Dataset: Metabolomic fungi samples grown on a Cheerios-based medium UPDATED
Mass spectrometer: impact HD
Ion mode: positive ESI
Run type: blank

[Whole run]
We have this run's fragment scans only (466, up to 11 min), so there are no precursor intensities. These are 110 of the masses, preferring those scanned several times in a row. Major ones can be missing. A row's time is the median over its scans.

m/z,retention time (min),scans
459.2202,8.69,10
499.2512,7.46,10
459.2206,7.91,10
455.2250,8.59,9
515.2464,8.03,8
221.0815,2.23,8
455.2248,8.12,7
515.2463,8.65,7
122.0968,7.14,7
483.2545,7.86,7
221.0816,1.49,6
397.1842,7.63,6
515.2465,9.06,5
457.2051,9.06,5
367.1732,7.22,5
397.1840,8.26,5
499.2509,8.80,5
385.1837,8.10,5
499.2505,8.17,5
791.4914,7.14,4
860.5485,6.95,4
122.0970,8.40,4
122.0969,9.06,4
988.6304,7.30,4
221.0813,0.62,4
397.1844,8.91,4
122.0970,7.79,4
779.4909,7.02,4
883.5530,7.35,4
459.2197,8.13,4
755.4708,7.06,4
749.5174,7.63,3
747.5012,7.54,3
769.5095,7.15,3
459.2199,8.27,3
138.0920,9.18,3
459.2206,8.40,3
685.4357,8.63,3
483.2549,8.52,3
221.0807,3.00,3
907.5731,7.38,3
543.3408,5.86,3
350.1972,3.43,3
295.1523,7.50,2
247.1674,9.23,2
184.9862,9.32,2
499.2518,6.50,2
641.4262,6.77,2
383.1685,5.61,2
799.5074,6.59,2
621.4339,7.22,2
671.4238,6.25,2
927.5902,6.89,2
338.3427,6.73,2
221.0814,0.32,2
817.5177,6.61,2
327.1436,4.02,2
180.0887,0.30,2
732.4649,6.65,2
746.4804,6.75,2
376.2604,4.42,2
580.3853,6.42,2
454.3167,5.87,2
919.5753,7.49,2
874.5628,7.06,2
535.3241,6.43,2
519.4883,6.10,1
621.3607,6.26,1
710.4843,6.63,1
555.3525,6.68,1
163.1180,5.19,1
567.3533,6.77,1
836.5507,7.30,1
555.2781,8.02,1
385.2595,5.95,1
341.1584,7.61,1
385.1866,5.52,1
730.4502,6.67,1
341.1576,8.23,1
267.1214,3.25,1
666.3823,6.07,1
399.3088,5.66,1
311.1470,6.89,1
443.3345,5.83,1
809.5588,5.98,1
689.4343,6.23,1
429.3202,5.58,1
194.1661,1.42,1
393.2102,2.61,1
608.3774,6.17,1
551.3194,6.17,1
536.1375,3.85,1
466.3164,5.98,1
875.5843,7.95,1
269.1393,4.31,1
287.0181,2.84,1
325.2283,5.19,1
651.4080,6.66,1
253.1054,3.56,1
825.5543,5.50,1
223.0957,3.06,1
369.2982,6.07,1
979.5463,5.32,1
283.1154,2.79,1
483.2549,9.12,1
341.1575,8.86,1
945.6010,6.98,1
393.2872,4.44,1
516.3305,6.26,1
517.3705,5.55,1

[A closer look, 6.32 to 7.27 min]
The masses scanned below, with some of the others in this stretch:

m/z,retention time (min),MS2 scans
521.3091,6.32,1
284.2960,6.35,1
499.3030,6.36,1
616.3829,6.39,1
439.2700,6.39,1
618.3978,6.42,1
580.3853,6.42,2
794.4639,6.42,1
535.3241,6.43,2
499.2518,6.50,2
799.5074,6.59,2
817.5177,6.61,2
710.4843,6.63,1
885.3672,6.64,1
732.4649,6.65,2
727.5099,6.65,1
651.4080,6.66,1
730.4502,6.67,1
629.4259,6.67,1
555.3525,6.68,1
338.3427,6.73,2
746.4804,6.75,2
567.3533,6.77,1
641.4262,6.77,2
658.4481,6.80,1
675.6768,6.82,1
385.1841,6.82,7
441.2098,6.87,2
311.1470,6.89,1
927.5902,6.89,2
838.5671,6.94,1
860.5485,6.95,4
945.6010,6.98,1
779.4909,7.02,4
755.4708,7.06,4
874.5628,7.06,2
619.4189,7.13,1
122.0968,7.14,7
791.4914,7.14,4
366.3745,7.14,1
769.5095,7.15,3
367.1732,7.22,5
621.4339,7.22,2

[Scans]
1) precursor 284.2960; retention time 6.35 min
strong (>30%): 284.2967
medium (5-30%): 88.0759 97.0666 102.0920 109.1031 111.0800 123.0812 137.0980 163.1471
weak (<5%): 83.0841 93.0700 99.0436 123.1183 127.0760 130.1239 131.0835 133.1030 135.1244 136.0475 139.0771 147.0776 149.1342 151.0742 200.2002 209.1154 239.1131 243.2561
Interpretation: By mass alone: 102.0920 C5H12NO+, 88.0759 C4H10NO+, 83.0841 C6H11+. Ranked ion formulas (unconfirmed): C18H38NO+ 0.34.

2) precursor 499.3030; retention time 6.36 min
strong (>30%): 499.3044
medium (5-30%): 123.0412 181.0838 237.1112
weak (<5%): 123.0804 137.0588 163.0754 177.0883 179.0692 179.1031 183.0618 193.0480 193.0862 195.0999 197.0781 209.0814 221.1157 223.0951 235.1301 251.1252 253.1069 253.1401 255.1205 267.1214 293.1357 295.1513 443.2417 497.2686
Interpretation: Best ion formula, uncertain: C28H44NaO6+. This scan alone may not settle the call.
Fragment ions:
- 163.0754 C10H11O2+
- 177.0883 C9H14NaO2+
- 179.0692 C10H11O3+
- 179.1031 C9H16NaO2+
- 183.0618 C7H12NaO4+
- 193.0862 C11H13O3+
- 235.1301 C12H20NaO3+
- 251.1252 C12H20NaO4+
- 253.1069 C13H17O5+
- 253.1401 C12H22NaO4+
- 443.2417 C24H36NaO6+ loss of C4H8
- 499.3044 precursor

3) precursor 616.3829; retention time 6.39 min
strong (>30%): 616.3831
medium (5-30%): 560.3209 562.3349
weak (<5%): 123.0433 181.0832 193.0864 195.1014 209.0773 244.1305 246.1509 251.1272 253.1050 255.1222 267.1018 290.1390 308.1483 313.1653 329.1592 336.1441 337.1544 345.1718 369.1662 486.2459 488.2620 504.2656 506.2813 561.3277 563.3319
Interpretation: Precursor loses C4H8 to 560.3209. Ranked ion formulas (unconfirmed): C33H55NNaO8+ 0.10.

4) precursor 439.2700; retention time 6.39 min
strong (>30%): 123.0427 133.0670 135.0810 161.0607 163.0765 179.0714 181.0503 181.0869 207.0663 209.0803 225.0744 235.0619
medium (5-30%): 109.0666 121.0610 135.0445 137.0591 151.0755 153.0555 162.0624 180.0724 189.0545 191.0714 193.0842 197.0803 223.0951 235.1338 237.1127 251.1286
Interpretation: Ion C24H39O7+, likely [M+H]+ of C24H38O7; structure open.
Fragment ions:
- 135.0445 C8H7O2+
- 135.0810 C9H11O+
- 151.0755 C9H11O2+
- 153.0555 C8H9O3+
- 181.0503 C9H9O4+
- 189.0545 C11H9O3+
- 193.0842 C11H13O3+
- 223.0951 C12H15O4+
- 225.0744 C11H13O5+
- 235.1338 C14H19O3+
- 251.1286 C14H19O4+

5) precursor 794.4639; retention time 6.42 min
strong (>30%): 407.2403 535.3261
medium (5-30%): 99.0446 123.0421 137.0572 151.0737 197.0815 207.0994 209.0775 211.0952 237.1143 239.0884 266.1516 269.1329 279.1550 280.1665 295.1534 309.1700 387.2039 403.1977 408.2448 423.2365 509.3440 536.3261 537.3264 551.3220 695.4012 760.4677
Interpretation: By mass alone: 99.0446 C5H7O2+.

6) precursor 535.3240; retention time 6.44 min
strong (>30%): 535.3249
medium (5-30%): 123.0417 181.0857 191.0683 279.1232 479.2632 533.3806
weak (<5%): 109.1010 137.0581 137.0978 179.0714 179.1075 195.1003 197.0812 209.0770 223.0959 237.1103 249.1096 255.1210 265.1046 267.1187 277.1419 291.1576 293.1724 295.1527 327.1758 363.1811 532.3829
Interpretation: Best ion formula, uncertain: C28H48NaO8+. Another ion of the same compound would help confirm this.
Fragment ions:
- 109.1010 C8H13+
- 179.1075 C11H15O2+
- 191.0683 C9H12NaO3+
- 223.0959 C12H15O4+
- 249.1096 C12H18NaO4+
- 267.1187 C12H20NaO5+
- 279.1232 C15H19O5+
- 327.1758 C15H28NaO6+
- 479.2632 C24H40NaO8+ loss of C4H8
- 535.3249 precursor

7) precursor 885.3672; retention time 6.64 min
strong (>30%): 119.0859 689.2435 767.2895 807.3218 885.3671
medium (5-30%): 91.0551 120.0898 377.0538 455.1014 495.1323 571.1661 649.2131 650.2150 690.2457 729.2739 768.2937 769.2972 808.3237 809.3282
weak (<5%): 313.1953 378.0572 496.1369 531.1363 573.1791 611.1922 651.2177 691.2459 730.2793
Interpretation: [M+H]+ of C53H58O8P2; best candidate, uncertain: CC(C)(c1ccccc1)c1ccc(OP2(=O)OCC3(CO2)COP(=O)(Oc2ccc(C(C)(C)c4ccccc4)cc2C(C)(C)c2ccccc2)OC3)c(C(C)(C)c2ccccc2)c1.
Structure candidates for C53H58O8P2 [M+H]+, most likely first:
- CC(C)(c1ccccc1)c1ccc(OP2(=O)OCC3(CO2)COP(=O)(Oc2ccc(C(C)(C)c4ccccc4)cc2C(C)(C)c2ccccc2)OC3)c(C(C)(C)c2ccccc2)c1 (55%)
- not listed (45%)
Fragment ions:
- 91.0551 C7H7+
- 119.0859 C9H11+
- 729.2739 C41H47O8P2+
- 807.3218 C47H53O8P2+ loss of C6H6
- 885.3671 precursor

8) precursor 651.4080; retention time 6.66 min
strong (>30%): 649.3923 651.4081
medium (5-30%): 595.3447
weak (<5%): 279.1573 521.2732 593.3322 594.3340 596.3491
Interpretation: Precursor loses C4H8 to 595.3447. Ranked ion formulas (unconfirmed): C34H60NaO10+ 0.11.

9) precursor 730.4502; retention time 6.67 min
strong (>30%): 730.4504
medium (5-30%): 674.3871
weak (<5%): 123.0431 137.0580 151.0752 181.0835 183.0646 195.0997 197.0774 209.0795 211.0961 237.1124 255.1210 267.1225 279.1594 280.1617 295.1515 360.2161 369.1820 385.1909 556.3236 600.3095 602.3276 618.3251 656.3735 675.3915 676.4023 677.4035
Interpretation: Precursor loses C4H8 to 674.3871. Ranked ion formulas (unconfirmed): C39H65NNaO10+ 0.11.

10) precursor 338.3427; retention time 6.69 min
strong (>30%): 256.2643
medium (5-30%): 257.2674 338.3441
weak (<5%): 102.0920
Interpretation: [M+H]+ of C22H43NO; probably N-cyclohexylhexadecanamide, CCCCCCCCCCCCCCCC(=O)NC1CCCCC1 or a near isomer. Likely class: Fatty Acyls.
Fragment ions:
- 256.2643 C16H34NO+ loss of C6H10
- 338.3441 precursor

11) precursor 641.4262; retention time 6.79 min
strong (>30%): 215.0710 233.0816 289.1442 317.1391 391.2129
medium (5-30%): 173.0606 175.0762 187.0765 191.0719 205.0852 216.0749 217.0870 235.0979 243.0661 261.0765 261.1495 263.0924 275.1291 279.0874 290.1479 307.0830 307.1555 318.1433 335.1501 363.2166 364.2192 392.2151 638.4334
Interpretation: Best ion formula, uncertain: C35H61O10+. Another ion of the same compound would help confirm this.
Fragment ions:
- 173.0606 C11H9O2+
- 175.0762 C11H11O2+
- 205.0852 C12H13O3+
- 215.0710 C13H11O3+
- 217.0870 C13H13O3+
- 233.0816 C13H13O4+
- 243.0661 C14H11O4+
- 261.0765 C14H13O5+
- 261.1495 C16H21O3+
- 263.0924 C14H15O5+
- 275.1291 C16H19O4+
- 279.0874 C14H15O6+
- 289.1442 C17H21O4+
- 307.1555 C17H23O5+
- 317.1391 C18H21O5+
- 335.1501 C18H23O6+
- 363.2166 C21H31O5+

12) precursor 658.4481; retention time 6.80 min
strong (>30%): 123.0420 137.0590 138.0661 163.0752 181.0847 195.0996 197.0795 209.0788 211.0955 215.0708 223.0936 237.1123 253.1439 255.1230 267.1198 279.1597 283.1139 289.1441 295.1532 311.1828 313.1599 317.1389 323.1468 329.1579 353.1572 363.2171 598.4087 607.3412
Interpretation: Best ion formula, uncertain: C35H64NO10+. Another ion of the same compound would help confirm this.
Fragment ions:
- 138.0661 C8H10O2+•
- 163.0752 C10H11O2+
- 211.0955 C11H15O4+
- 215.0708 C13H11O3+
- 253.1439 C14H21O4+
- 279.1597 C16H23O4+
- 289.1441 C17H21O4+
- 295.1532 C16H23O5+
- 311.1828 C17H27O5+
- 313.1599 C23H21O+
- 317.1389 C18H21O5+
- 323.1468 C17H23O6+
- 329.1579 C16H25O7+
- 353.1572 C18H25O7+
- 598.4087 C33H58O9+•

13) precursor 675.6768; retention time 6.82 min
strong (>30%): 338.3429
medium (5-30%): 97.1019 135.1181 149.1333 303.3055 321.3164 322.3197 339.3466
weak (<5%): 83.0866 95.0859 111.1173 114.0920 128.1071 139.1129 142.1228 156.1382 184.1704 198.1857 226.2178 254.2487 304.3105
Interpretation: The ion is C44H87N2O2+. Likely class: Fatty Acyls.
Fragment ions:
- 97.1019 C7H13+
- 111.1173 C8H15+
- 114.0920 C6H12NO+
- 142.1228 C8H16NO+
- 149.1333 C11H17+
- 303.3055 C22H39+
- 321.3164 C22H41O+
- 338.3429 C22H44NO+

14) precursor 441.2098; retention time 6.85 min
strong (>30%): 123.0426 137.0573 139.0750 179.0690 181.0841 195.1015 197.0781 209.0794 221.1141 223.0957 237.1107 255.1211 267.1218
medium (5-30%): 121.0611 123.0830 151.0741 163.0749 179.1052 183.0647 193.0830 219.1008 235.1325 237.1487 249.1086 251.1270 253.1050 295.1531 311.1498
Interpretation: Ion C20H34NaO9+, likely [M+Na]+ of C20H34O9; structure open. This scan alone may not settle the call.
Fragment ions:
- 121.0611 C6H10NaO+
- 139.0750 C8H11O2+
- 151.0741 C9H11O2+
- 163.0749 C10H11O2+
- 179.0690 C10H11O3+
- 183.0647 C9H11O4+
- 193.0830 C9H14NaO3+
- 219.1008 C13H15O3+
- 221.1141 C11H18NaO3+
- 223.0957 C12H15O4+
- 235.1325 C14H19O3+
- 237.1487 C14H21O3+
- 249.1086 C12H18NaO4+
- 251.1270 C14H19O4+
- 311.1498 C16H23O6+

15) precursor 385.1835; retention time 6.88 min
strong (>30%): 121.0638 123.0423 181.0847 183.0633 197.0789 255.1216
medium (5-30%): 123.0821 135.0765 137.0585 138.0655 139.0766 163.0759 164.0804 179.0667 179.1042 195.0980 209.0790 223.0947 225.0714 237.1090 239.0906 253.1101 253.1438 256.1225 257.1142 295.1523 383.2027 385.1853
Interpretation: Best ion formula, uncertain: C17H30NaO8+.
Fragment ions:
- 121.0638 C8H9O+
- 163.0759 C10H11O2+
- 179.0667 C8H12NaO3+
- 179.1042 C9H16NaO2+
- 183.0633 C7H12NaO4+
- 223.0947 C10H16NaO4+
- 225.0714 C9H14NaO5+
- 253.1438 C14H21O4+
- 385.1853 precursor

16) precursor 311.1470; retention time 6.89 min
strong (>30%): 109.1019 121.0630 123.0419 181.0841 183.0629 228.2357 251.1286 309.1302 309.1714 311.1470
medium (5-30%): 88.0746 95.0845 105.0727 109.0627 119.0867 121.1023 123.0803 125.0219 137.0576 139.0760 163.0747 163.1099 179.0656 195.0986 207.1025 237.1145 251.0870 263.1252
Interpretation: Best ion formula, uncertain: C14H24NaO6+. This scan alone may not settle the call.
Fragment ions:
- 95.0845 C7H11+
- 109.0627 C5H10NaO+
- 109.1019 C8H13+
- 121.0630 C6H10NaO+
- 125.0219 C6H5O3+
- 139.0760 C8H11O2+
- 163.0747 C10H11O2+
- 163.1099 C9H16NaO+
- 183.0629 C7H12NaO4+
- 207.1025 C12H15O3+
- 251.0870 C11H16NaO5+ loss of C3H8O
- 251.1286 C14H19O4+
- 263.1252 C13H20NaO4+ loss of CH4O2
- 311.1470 precursor

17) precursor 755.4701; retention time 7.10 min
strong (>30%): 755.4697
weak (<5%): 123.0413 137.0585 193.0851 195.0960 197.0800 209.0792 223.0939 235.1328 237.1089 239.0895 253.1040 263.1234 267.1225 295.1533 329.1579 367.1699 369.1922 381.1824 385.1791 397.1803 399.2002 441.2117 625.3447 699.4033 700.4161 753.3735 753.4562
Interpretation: Precursor loses C4H8 to 699.4033. Ranked ion formulas (unconfirmed): C42H68NaO10+ 0.11.

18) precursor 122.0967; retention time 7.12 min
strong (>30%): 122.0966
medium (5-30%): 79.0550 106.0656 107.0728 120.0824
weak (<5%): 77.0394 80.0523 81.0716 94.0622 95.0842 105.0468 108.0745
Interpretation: Ion C8H12N+, likely [M+H]+ of C8H11N; structure open.
Structure candidates for C8H11N [M+H]+, most likely first:
- 2,4,6-Trimethylpyridine, Cc1cc(C)nc(C)c1 (21%)
- 3,5-Xylidine, Cc1cc(C)cc(N)c1 (4%)
- 2,3-Xylidine, Cc1cccc(N)c1C (3%)
- 2,4-Dimethylaniline, Cc1ccc(N)c(C)c1 (3%)
- not listed (69%)
Fragment ions:
- 77.0394 C6H5+ loss of C2H7N
- 79.0550 C6H7+ loss of C2H5N
- 95.0842 C7H11+ loss of HCN
- 106.0656 C7H8N+ loss of CH4
- 107.0728 C7H9N+•
- 122.0966 precursor

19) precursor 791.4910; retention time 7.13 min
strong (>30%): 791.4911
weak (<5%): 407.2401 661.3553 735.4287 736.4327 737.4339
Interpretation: Best ion formula, uncertain: C42H72NaO12+. This scan alone may not settle the call.
Fragment ions:
- 661.3553 C34H54NaO11+
- 735.4287 C38H64NaO12+ loss of C4H8
- 791.4911 precursor

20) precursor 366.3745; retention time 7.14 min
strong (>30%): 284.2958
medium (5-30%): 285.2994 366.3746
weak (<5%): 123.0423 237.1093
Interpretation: Ion C24H48NO+, likely [M+H]+ of C24H47NO; structure open. This scan alone may not settle the call.
Fragment ions:
- 284.2958 C18H38NO+ loss of C6H10
- 366.3746 precursor

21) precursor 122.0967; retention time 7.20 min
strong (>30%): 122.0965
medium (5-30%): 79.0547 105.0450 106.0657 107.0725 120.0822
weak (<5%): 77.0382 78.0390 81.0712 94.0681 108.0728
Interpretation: Ion C8H12N+, likely [M+H]+ of C8H11N; structure open. Likely class: Pyridines and derivatives.
Structure candidates for C8H11N [M+H]+, most likely first:
- 2,4,6-Trimethylpyridine, Cc1cc(C)nc(C)c1 (38%)
- 2,3,6-trimethylpyridine, Cc1ccc(C)c(C)n1 (4%)
- not listed (58%)
Fragment ions:
- 77.0382 C6H5+ loss of C2H7N
- 79.0547 C6H7+ loss of C2H5N
- 106.0657 C7H8N+ loss of CH4
- 107.0725 C7H9N+•
- 122.0965 precursor

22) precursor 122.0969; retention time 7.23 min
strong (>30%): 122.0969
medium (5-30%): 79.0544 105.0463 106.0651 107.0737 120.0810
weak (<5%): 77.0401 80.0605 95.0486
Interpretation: Ion C8H12N+, likely [M+H]+ of C8H11N; structure open. Likely class: Pyridines and derivatives.
Structure candidates for C8H11N [M+H]+, most likely first:
- 2,4,6-Trimethylpyridine, Cc1cc(C)nc(C)c1 (38%)
- 2,3,6-trimethylpyridine, Cc1ccc(C)c(C)n1 (4%)
- not listed (58%)
Fragment ions:
- 79.0544 C6H7+ loss of C2H5N
- 106.0651 C7H8N+ loss of CH4
- 107.0737 C7H9N+•
- 122.0969 precursor

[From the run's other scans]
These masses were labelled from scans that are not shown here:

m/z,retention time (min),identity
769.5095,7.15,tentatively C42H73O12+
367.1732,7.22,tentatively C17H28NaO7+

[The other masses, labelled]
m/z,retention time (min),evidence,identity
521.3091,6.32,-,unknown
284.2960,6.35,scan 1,unknown
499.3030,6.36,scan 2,tentatively C28H44NaO6+
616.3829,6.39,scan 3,unknown
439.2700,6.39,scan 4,probably C24H38O7 [M+H]+
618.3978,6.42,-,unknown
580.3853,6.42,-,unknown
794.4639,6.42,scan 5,unknown
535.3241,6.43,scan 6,tentatively C28H48NaO8+
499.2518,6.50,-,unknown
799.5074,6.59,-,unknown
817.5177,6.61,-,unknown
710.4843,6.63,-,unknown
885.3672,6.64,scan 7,"tentatively CC(C)(c1ccccc1)c1ccc(OP2(=O)OCC3(CO2)COP(=O)(Oc2ccc(C(C)(C)c4ccccc4)cc2C(C)(C)c2ccccc2)OC3)c(C(C)(C)c2ccccc2)c1, C53H58O8P2 [M+H]+, usually a lab contaminant"
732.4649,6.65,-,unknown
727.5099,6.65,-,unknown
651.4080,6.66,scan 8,unknown
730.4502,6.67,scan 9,unknown
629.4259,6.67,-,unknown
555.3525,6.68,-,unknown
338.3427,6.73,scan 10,"likely N-cyclohexylhexadecanamide or an isomer, C22H43NO [M+H]+, usually a lab contaminant"
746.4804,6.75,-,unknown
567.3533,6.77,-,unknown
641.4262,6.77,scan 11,tentatively C35H61O10+
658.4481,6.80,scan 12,tentatively C35H64NO10+
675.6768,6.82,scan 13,C44H87N2O2+
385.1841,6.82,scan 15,tentatively C17H30NaO8+
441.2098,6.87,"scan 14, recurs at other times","probably C20H34O9 [M+Na]+ (perhaps background, or a peak's tail)"
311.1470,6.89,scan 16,tentatively C14H24NaO6+
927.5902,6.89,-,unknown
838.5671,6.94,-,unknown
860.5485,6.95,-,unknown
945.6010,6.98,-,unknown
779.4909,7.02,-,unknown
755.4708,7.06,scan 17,unknown
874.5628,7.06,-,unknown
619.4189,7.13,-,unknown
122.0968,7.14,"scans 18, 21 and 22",probably C8H11N [M+H]+
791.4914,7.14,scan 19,tentatively C42H72NaO12+
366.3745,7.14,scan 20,probably C24H47NO [M+H]+
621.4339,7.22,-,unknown